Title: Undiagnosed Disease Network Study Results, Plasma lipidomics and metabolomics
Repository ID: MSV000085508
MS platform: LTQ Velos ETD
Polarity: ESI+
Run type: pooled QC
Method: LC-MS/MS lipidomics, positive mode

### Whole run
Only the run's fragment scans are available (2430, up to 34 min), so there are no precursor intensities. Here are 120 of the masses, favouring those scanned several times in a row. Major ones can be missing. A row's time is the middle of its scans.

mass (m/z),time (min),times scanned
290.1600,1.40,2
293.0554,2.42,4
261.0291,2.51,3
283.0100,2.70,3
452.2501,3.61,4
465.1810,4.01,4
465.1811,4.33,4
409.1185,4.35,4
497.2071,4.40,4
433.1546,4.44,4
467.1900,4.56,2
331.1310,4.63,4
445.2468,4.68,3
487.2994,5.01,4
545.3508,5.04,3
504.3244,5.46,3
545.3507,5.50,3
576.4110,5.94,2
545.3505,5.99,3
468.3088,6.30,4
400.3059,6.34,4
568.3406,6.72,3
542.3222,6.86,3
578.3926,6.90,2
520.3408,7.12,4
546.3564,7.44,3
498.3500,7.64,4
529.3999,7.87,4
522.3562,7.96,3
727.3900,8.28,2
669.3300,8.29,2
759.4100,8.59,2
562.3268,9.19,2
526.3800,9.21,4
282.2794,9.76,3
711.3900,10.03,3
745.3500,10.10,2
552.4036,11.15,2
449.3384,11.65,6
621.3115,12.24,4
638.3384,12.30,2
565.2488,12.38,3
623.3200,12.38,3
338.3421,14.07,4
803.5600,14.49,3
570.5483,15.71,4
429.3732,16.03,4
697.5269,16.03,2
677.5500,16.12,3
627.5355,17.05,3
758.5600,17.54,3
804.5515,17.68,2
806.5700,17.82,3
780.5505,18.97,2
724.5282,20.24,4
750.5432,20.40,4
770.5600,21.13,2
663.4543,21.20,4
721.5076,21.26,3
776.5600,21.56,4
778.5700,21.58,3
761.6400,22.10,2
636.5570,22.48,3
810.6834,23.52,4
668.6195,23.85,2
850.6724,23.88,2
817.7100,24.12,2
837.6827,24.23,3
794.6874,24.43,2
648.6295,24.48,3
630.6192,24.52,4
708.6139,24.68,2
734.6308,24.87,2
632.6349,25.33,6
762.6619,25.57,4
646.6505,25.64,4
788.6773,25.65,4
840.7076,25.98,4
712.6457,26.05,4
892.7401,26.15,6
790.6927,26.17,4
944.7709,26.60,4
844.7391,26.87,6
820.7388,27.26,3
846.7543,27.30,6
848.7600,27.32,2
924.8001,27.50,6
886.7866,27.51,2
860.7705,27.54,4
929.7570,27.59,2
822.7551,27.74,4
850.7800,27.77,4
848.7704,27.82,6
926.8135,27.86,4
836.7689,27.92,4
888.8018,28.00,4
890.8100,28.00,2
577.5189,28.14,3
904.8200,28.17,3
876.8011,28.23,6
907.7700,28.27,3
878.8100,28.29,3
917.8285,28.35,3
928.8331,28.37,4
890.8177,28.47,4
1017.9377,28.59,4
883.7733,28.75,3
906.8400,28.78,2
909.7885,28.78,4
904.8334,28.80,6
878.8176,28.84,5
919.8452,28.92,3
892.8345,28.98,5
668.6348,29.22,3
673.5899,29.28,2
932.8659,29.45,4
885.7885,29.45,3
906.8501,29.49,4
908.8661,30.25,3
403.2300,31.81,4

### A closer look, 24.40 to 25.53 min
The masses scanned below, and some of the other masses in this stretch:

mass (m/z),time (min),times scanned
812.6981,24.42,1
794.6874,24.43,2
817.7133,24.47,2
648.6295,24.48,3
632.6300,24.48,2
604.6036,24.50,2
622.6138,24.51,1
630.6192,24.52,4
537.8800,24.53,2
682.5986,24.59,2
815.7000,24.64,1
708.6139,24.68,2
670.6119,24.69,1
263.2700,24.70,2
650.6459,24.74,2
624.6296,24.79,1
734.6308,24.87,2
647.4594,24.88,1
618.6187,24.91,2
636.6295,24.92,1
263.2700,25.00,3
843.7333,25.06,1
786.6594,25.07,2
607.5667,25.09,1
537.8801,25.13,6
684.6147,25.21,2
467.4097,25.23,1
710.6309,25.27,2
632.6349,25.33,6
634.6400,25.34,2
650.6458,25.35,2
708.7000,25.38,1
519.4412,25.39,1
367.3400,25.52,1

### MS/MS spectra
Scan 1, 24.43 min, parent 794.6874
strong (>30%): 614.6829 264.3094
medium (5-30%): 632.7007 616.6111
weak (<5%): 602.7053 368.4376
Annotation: Tentative composition C48H92NO7+. This scan alone may not settle the call.

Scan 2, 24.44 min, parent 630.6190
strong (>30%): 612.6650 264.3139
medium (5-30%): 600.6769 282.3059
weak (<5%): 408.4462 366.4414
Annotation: Likely inorganic or metal-containing ion.

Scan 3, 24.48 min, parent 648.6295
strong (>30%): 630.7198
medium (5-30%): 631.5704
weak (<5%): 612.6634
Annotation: Tentative composition C42H82NO3+. Another ion of the same compound would help confirm this. Some main peaks are unassigned, so the spectrum may be mixed.

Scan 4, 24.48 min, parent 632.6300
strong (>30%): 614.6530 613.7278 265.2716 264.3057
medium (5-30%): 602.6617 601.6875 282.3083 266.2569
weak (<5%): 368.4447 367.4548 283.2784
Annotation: Likely inorganic or metal-containing ion. This scan alone may not settle the call.

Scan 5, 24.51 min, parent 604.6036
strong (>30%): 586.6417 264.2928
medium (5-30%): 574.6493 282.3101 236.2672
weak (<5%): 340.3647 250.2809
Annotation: Tentative composition C40H78NO2+. This scan alone may not settle the call. Some main peaks are unassigned, so the spectrum may be mixed.

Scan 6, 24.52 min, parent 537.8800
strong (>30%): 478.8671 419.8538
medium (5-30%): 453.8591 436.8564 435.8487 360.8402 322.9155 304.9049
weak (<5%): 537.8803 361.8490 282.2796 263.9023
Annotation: Likely inorganic or metal-containing ion.

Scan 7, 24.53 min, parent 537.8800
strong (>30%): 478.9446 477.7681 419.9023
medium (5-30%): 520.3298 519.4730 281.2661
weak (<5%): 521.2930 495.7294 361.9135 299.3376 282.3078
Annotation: Likely inorganic or metal-containing ion.

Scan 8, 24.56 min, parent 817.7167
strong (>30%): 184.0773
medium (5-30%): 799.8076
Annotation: Likely formula C47H97N2O6P ([M+H]+, ion C47H98N2O6P+). This scan alone may not settle the call.

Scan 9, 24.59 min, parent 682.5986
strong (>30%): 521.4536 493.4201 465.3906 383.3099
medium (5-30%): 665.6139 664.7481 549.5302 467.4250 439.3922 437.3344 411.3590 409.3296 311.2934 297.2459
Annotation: The ion is C41H80NO6+.

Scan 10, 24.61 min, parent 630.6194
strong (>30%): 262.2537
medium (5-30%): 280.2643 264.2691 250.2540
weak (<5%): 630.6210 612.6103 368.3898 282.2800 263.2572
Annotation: Tentatively the lipid Cer 42:2;O2 (C42H81NO3, [M+H-H2O]+).
Fragment ions: 630.6210 = C42H80NO2+ (precursor) | 280.2643 = C18H34NO+ | 264.2691 = C18H34N+ | 262.2537 = C18H32N+ | 250.2540 = C17H32N+

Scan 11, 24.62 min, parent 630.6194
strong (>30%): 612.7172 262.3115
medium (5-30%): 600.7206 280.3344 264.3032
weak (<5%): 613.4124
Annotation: The ion is C42H80NO2+. This scan alone may not settle the call. Some main peaks are unassigned, so the spectrum may be mixed.

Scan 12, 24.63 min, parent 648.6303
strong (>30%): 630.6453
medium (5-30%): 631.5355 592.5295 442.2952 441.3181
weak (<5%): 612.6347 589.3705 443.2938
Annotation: Appears at about the same time as scan 10, and the two masses fit one molecule, C42H81NO3, as [M+H-H2O]+ there and [M+H]+ here. The ion is then C42H82NO3+.

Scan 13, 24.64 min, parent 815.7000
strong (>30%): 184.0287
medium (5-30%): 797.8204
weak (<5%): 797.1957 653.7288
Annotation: Likely the lipid SM 42:1;O2 (C47H95N2O6P, [M+H]+).
Fragment ions: 184.0287 = C8H9O3P+•

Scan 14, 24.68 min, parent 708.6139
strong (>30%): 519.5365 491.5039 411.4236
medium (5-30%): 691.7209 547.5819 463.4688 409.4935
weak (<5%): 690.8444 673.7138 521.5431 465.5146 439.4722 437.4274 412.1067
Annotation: The ion is C43H82NO6+. This scan alone may not settle the call.

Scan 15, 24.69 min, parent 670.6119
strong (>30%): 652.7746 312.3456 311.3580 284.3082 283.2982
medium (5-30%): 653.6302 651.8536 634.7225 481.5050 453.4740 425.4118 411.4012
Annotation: Tentative composition C42H81NNaO3+. Another ion of the same compound would help confirm this.

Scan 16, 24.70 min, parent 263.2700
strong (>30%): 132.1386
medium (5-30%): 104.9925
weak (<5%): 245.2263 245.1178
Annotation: Tentative composition C14H35N2O2+.
Fragment ions: 132.1386 = C7H18NO+

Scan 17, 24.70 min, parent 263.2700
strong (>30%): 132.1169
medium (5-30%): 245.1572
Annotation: Tentative composition C14H35N2O2+. This scan alone may not settle the call. Some main peaks are unassigned, so the spectrum may be mixed.

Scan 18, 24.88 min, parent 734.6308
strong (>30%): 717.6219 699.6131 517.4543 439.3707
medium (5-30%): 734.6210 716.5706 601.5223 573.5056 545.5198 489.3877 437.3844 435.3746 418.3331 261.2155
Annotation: The ion is C45H84NO6+. This scan alone may not settle the call.

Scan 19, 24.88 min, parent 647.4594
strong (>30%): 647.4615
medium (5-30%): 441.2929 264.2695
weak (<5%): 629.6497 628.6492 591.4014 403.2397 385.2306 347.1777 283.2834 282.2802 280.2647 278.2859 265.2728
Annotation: Likely formula C42H63O3P ([M+H]+, ion C42H64O3P+).

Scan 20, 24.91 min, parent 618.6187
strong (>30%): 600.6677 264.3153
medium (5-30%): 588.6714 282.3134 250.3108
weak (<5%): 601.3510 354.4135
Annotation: The ion is C41H80NO2+. This scan alone may not settle the call. Some main peaks are unassigned, so the spectrum may be mixed.

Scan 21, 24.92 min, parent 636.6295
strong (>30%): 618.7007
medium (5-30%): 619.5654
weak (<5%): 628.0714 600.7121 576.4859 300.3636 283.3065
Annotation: The ion is C41H82NO3+. This scan alone may not settle the call. Some main peaks are unassigned, so the spectrum may be mixed.

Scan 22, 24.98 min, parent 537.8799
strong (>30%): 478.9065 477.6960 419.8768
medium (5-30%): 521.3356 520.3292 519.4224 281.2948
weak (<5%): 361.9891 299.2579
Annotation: Likely inorganic or metal-containing ion. This scan alone may not settle the call.

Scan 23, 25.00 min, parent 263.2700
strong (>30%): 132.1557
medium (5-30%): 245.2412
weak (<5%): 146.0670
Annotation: Tentative composition C14H35N2O2+. This scan alone may not settle the call. Some main peaks are unassigned, so the spectrum may be mixed.

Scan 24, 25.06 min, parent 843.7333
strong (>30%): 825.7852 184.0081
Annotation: Tentative composition C49H100N2O6P+. This scan alone may not settle the call.

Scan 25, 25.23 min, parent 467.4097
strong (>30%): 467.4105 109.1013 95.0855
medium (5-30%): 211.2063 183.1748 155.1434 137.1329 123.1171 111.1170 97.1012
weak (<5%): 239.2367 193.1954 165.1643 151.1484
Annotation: Tentative composition C29H55O4+. Class: Glycerolipids.
Fragment ions: 467.4105 = C29H55O4+ (precursor) | 211.2063 = C14H27O+ | 193.1954 = C14H25+ | 183.1748 = C12H23O+ | 165.1643 = C12H21+ | 155.1434 = C10H19O+ | 137.1329 = C10H17+ | 123.1171 = C9H15+ | 111.1170 = C8H15+ | 109.1013 = C8H13+ | 97.1012 = C7H13+ | 95.0855 = C7H11+

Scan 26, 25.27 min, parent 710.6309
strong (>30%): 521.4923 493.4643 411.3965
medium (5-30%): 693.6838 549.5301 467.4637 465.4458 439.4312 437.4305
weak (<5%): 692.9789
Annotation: The ion is C43H84NO6+. This scan alone may not settle the call.
Fragment ions: 521.4923 = C34H65O3+ | 493.4643 = C32H61O3+

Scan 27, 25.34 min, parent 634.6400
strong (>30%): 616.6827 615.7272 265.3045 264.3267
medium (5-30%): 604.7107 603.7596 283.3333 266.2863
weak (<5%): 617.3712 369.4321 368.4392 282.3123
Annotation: Likely inorganic or metal-containing ion.

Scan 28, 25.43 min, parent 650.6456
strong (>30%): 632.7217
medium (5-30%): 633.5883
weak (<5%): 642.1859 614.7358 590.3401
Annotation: The ion is C42H84NO3+. This scan alone may not settle the call. Some main peaks are unassigned, so the spectrum may be mixed.

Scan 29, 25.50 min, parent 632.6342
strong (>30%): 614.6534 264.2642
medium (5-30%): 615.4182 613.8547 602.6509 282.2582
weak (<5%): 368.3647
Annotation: Tentative composition C42H82NO2+. Some main peaks are unassigned, so the spectrum may be mixed.

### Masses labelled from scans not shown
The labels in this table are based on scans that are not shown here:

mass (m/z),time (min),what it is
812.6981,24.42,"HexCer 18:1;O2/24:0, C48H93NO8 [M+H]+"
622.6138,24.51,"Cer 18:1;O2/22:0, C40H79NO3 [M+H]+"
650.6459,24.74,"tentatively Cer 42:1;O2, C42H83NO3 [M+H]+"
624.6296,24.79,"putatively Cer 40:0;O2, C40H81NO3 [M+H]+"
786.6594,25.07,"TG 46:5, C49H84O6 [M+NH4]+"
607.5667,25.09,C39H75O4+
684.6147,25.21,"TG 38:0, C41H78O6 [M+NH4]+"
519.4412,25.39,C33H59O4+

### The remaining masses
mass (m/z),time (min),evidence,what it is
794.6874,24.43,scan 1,tentatively C48H92NO7+
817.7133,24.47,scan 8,probably C47H97N2O6P [M+H]+
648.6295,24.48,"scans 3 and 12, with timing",probably [M+H]+ of the molecule that gives 630.6192 (tentatively Cer 42:2;O2)
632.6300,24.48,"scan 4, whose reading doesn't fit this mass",unlabelled
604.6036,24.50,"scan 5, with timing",probably [M+H-H2O]+ of the molecule that gives 622.6138 (Cer 18:1;O2/22:0)
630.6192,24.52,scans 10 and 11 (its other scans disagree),"tentatively Cer 42:2;O2, C42H81NO3 [M+H-H2O]+"
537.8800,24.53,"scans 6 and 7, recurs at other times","probably an inorganic or metal-containing ion (perhaps background, or a peak's tail)"
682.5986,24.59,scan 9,probably C41H80NO6+
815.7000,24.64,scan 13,"likely SM 42:1;O2, C47H95N2O6P [M+H]+"
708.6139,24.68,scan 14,probably C43H82NO6+
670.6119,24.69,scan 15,tentatively C42H81NNaO3+
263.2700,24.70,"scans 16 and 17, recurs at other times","tentatively C14H35N2O2+ (perhaps background, or a peak's tail)"
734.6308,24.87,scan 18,probably C45H84NO6+
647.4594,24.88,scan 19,probably C42H63O3P [M+H]+
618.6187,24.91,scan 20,probably C41H80NO2+ (the spectrum may be mixed)
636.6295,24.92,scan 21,probably C41H82NO3+ (the spectrum may be mixed)
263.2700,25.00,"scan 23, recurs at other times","tentatively C14H35N2O2+ (the spectrum may be mixed) (perhaps background, or a peak's tail)"
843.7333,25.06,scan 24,tentatively C49H100N2O6P+
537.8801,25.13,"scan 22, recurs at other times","probably an inorganic or metal-containing ion (perhaps background, or a peak's tail)"
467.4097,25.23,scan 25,tentatively C29H55O4+
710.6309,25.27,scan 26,probably C43H84NO6+
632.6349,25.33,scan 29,tentatively C42H82NO2+ (the spectrum may be mixed)
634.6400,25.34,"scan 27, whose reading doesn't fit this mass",unlabelled
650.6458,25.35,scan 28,probably C42H84NO3+ (the spectrum may be mixed)
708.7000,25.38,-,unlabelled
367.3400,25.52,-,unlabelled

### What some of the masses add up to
- At 24.51 min, 2 masses probably come from one molecule, Cer 18:1;O2/22:0 (C40H79NO3): 622.6138 [M+H]+ and 604.6036 [M+H-H2O]+.
- At 24.52 min, 2 masses probably come from one molecule, tentatively Cer 42:2;O2 (C42H81NO3): 630.6192 [M+H-H2O]+ and 648.6295 [M+H]+.